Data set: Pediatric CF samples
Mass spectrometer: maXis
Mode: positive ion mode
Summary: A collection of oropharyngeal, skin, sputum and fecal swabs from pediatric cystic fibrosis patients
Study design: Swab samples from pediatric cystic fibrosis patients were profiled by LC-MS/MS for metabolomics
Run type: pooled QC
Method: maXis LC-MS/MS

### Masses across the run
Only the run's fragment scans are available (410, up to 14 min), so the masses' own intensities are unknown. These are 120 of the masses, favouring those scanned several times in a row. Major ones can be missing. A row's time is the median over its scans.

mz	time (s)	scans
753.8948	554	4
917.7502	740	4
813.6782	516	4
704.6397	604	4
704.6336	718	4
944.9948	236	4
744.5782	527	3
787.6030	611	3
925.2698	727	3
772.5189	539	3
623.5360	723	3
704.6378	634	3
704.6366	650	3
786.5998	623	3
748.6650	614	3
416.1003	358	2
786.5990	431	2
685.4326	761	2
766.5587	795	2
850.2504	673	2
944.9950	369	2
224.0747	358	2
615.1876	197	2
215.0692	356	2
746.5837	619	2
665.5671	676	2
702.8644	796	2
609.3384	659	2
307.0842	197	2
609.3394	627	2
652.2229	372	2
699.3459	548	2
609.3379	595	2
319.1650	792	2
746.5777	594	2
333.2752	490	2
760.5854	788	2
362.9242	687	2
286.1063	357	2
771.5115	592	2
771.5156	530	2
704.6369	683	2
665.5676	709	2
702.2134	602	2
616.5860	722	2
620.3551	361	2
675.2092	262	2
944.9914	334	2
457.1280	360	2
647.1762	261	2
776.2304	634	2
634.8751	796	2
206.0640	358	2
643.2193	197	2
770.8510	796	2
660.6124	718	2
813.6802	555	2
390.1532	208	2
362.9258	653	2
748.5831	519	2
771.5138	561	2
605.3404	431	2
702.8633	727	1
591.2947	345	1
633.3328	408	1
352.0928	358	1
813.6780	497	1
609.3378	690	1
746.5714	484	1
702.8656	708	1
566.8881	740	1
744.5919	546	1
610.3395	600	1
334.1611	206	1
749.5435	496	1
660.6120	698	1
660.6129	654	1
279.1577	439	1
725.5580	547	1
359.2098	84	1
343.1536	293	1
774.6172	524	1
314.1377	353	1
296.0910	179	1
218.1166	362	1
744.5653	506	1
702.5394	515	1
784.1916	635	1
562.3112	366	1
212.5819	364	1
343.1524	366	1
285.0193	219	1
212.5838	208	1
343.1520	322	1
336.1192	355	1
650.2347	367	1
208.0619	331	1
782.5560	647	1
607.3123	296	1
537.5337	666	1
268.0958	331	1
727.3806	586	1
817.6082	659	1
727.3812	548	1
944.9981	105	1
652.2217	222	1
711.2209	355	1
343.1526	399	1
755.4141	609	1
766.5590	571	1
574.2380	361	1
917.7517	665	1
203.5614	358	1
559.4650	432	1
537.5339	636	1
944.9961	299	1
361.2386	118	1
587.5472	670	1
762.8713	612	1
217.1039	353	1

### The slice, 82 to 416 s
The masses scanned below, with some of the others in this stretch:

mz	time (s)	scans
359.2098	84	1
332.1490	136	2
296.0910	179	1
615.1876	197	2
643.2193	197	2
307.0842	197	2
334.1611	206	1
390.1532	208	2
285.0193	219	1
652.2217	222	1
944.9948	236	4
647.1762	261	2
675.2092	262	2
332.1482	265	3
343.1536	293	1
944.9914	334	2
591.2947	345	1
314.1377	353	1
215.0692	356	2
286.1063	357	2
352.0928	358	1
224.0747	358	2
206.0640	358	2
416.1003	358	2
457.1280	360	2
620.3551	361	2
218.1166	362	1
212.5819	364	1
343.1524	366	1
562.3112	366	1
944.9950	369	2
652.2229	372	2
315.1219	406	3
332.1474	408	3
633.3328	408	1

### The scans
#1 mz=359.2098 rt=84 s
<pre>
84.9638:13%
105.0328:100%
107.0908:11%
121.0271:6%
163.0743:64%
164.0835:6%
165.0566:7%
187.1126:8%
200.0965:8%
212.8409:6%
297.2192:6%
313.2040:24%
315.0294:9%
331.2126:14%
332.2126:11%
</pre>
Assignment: Mass differences fit CH2O2 to 313.2040. Candidate ion formulas, none certain: C16H31N4O3S+, score 0.14.

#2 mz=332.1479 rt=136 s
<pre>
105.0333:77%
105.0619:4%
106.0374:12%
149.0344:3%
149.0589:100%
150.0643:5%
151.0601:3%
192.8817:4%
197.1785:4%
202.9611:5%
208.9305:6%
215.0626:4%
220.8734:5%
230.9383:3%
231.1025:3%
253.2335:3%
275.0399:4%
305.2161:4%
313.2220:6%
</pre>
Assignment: The ion is C18H22NO5+. This ion alone may not settle the call. Confidence 0.91.
Annotated peaks: 149.0589 C9H9O2+; 105.0333 C7H5O+

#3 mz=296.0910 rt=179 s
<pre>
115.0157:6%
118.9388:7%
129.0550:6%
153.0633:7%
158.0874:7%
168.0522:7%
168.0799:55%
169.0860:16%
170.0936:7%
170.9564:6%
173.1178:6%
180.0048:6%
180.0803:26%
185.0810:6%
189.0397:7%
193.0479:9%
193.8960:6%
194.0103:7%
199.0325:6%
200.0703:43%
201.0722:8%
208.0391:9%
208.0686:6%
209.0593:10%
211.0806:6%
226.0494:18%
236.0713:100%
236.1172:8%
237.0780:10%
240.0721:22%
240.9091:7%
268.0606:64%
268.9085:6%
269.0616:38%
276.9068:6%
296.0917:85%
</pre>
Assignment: Best ion formula, uncertain: C17H14NO4+. Confidence 0.57.
Annotated peaks: 296.0917 precursor; 268.0606 C15H10NO4+ (loss of C2H4); 226.0494 C13H8NO3+ (loss of C4H6O); 209.0593 C14H9O2+ (loss of C3H5NO2); 200.0703 C12H10NO2+ (loss of C5H4O2); 180.0803 C13H10N+; 168.0799 C12H10N+

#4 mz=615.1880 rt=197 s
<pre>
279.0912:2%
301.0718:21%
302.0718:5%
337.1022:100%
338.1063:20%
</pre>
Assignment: No annotation.

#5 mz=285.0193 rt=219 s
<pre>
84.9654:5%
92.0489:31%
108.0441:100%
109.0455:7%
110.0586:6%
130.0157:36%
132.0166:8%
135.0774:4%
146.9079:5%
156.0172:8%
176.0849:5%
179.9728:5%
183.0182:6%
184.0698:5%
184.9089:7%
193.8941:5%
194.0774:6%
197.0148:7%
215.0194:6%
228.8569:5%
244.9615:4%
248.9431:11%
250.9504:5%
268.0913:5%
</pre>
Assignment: [M+H]+ of C10H9ClN4O2S; a weak lead is Sulfachloropyridazine, Nc1ccc(S(=O)(=O)Nc2ccc(Cl)nn2)cc1 or something close to it. Confidence 0.67. Likely class: Benzene and substituted derivatives.
Annotated peaks: 130.0157 C4H5ClN3+; 108.0441 C6H6NO+; 92.0489 C6H6N+
Chance of each structure for C10H9ClN4O2S [M+H]+: Sulfachloropyridazine, Nc1ccc(S(=O)(=O)Nc2ccc(Cl)nn2)cc1: 0.44; Sulfaclozine, Nc1ccc(S(=O)(=O)Nc2cncc(Cl)n2)cc1: 0.16; sulfachlorpyrazine, Nc1ccc(S(=O)(=O)Nc2cnc(Cl)cn2)cc1: 0.05; not listed: 0.35

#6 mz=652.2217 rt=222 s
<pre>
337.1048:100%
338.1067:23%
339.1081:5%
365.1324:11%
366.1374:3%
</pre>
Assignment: Candidate ion formulas, none certain: C30H38NO15+, score 0.77.

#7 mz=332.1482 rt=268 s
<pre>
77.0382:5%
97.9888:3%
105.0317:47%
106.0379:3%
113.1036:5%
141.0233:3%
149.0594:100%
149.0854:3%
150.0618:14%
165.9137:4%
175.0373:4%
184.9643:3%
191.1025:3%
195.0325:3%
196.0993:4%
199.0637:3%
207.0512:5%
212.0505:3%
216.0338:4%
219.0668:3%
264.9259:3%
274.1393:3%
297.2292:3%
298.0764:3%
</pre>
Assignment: The ion is C18H22NO5+. This ion alone may not settle the call. Confidence 0.97.
Annotated peaks: 149.0594 C9H9O2+; 77.0382 C6H5+

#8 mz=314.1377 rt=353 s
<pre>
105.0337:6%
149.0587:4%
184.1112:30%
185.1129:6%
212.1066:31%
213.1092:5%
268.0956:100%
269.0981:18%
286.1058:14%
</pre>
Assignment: Likely Coumarin 314, CCOC(=O)c1cc2cc3c4c(c2oc1=O)CCCN4CCC3 (C18H19NO4, [M+H]+). Confidence 0.88. Likely class: Coumarins and derivatives.
Annotated peaks: 286.1058 C16H16NO4+ (loss of C2H4); 268.0956 C16H14NO3+ (loss of C2H6O); 212.1066 C14H14NO+; 184.1112 C13H14N+; 149.0587 C9H9O2+; 105.0337 C7H5O+
Chance of each structure for C18H19NO4 [M+H]+: Coumarin 314, CCOC(=O)c1cc2cc3c4c(c2oc1=O)CCCN4CCC3: 0.88; not listed: 0.12

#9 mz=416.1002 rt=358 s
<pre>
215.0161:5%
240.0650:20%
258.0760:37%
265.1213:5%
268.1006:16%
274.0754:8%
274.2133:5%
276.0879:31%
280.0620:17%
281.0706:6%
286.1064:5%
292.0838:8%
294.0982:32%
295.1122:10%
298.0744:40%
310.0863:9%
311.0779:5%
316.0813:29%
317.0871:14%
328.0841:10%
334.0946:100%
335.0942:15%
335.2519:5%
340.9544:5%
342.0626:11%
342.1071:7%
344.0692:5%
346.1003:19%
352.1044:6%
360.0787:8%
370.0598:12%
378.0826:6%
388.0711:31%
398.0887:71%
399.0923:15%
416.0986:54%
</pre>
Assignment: Mass differences fit H2O to 398.0887, C2H6O to 370.0598. Candidate ion formulas, none certain: C17H22NO9S+, score 0.34.

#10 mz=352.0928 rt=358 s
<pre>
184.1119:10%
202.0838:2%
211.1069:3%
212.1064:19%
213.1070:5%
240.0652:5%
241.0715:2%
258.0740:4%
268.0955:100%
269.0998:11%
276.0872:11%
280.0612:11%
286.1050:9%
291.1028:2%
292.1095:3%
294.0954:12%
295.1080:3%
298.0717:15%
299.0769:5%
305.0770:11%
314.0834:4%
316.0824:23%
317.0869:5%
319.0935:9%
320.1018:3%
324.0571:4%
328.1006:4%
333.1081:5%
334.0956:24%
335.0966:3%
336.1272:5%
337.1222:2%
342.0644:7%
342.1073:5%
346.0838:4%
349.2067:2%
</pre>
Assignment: Comes out with scan 8, and together they fit one molecule, C18H19NO4, as [M+H]+ there and [M+K]+ here. Likely Coumarin 314, CCOC(=O)c1cc2cc3c4c(c2oc1=O)CCCN4CCC3 (C18H19NO4, [M+K]+). Confidence 0.83. Likely class: Coumarins and derivatives.
Annotated peaks: 268.0955 C16H14NO3+ (piece *C(=O)c1cc2cc3c4c(c2oc1=O)CCCN4CCC3); 240.0652 C14H10NO3+; 212.1064 C14H14NO+; 184.1119 C13H14N+
Chance of each structure for C18H19NO4 [M+K]+: Coumarin 314, CCOC(=O)c1cc2cc3c4c(c2oc1=O)CCCN4CCC3: 0.83; not listed: 0.17

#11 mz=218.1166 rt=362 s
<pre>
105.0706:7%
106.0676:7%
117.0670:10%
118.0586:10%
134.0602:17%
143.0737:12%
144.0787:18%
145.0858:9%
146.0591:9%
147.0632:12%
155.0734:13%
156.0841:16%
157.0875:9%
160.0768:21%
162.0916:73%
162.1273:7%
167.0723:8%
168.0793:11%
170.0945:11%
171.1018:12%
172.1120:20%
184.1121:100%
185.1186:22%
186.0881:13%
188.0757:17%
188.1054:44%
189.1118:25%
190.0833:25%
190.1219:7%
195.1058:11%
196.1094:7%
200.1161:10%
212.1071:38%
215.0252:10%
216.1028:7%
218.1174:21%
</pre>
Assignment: Best ion formula, uncertain: C13H16NO2+. The call may need more than this one scan.

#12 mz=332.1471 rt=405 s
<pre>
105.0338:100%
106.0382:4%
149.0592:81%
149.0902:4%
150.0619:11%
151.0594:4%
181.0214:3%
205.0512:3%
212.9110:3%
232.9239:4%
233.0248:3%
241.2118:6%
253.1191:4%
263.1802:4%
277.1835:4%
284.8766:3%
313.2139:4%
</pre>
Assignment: Likely Diethylene glycol dibenzoate, O=C(OCCOCCOC(=O)c1ccccc1)c1ccccc1 (C18H18O5, [M+NH4]+). Confidence 0.88. Likely class: Benzene and substituted derivatives. A better scan would help confirm this.
Annotated peaks: 149.0592 C9H9O2+ (piece *CCOC(=O)c1ccccc1); 105.0338 C7H5O+ benzoyl
Chance of each structure for C18H18O5 [M+NH4]+: Diethylene glycol dibenzoate, O=C(OCCOCCOC(=O)c1ccccc1)c1ccccc1: 0.88; not listed: 0.12

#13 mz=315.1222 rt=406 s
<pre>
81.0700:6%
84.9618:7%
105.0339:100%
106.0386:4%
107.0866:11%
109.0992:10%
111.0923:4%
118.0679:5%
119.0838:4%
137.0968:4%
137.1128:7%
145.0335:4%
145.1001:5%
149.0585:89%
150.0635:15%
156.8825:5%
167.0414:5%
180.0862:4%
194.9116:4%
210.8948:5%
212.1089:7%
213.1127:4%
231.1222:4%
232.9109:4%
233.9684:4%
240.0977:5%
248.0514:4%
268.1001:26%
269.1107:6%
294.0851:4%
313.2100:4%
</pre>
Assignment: [M+H]+ of C18H18O5; probably Diethylene glycol dibenzoate, O=C(OCCOCCOC(=O)c1ccccc1)c1ccccc1 or a near isomer. Confidence 0.74. Likely class: Benzene and substituted derivatives.
Annotated peaks: 149.0585 C9H9O2+; 145.1001 C11H13+; 105.0339 C7H5O+; 81.0700 C6H9+
Chance of each structure for C18H18O5 [M+H]+: Diethylene glycol dibenzoate, O=C(OCCOCCOC(=O)c1ccccc1)c1ccccc1: 0.43; 2-[2-(2-benzoyloxyethoxy)ethyl]benzoic acid, O=C(OCCOCCc1ccccc1C(=O)O)c1ccccc1: 0.07; not listed: 0.50

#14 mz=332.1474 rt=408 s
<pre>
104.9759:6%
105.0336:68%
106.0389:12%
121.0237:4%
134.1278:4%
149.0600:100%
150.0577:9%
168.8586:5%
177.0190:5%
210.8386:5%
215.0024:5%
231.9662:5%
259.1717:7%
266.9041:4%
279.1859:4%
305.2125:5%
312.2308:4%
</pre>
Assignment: Best ion formula, uncertain: C18H22NO5+. This ion alone may not settle the call. Confidence 0.76.
Annotated peaks: 149.0600 C9H9O2+; 105.0336 C7H5O+

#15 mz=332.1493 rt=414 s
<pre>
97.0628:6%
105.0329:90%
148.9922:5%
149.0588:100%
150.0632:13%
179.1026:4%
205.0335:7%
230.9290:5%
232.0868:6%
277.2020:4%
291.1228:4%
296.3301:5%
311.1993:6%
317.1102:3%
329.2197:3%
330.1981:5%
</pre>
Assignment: Best ion formula, uncertain: C18H22NO5+. This ion alone may not settle the call. Confidence 0.61.
Annotated peaks: 291.1228 C16H19O5+ (loss of C2H3N); 149.0588 C9H9O2+; 105.0329 C7H5O+

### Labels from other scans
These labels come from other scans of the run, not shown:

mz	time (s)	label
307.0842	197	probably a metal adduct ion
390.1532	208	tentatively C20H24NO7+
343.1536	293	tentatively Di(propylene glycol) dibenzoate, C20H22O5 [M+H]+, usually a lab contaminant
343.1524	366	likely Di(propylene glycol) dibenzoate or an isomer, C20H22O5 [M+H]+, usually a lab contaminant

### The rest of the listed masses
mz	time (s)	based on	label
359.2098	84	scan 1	not assigned
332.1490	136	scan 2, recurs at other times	probably C18H22NO5+ (perhaps background, or a peak's tail)
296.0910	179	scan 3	tentatively C17H14NO4+
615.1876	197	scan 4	not assigned
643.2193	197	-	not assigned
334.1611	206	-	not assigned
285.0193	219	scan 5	tentatively Sulfachloropyridazine or an isomer, C10H9ClN4O2S [M+H]+, often an added standard
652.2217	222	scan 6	not assigned
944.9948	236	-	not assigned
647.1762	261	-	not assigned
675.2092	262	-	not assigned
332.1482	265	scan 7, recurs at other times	probably C18H22NO5+ (perhaps background, or a peak's tail)
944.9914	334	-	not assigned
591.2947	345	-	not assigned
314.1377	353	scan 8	likely Coumarin 314, C18H19NO4 [M+H]+, usually a lab contaminant
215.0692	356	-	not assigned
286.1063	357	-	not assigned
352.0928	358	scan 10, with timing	probably [M+K]+ of the molecule that gives 314.1377 (likely Coumarin 314), usually a lab contaminant
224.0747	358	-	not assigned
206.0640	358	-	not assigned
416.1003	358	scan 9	not assigned
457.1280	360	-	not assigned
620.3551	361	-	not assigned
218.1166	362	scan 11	tentatively C13H16NO2+
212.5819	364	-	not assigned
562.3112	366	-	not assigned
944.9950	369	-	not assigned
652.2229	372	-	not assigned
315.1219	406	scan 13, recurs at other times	likely Diethylene glycol dibenzoate or an isomer, C18H18O5 [M+H]+, usually a lab contaminant (perhaps background, or a peak's tail)
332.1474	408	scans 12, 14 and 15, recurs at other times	likely Diethylene glycol dibenzoate, C18H18O5 [M+NH4]+, usually a lab contaminant (perhaps background, or a peak's tail)
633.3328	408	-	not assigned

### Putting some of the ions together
- At 353 s, 2 masses probably come from one molecule, likely Coumarin 314 (C18H19NO4), usually a lab contaminant: 314.1377 [M+H]+ and 352.0928 [M+K]+.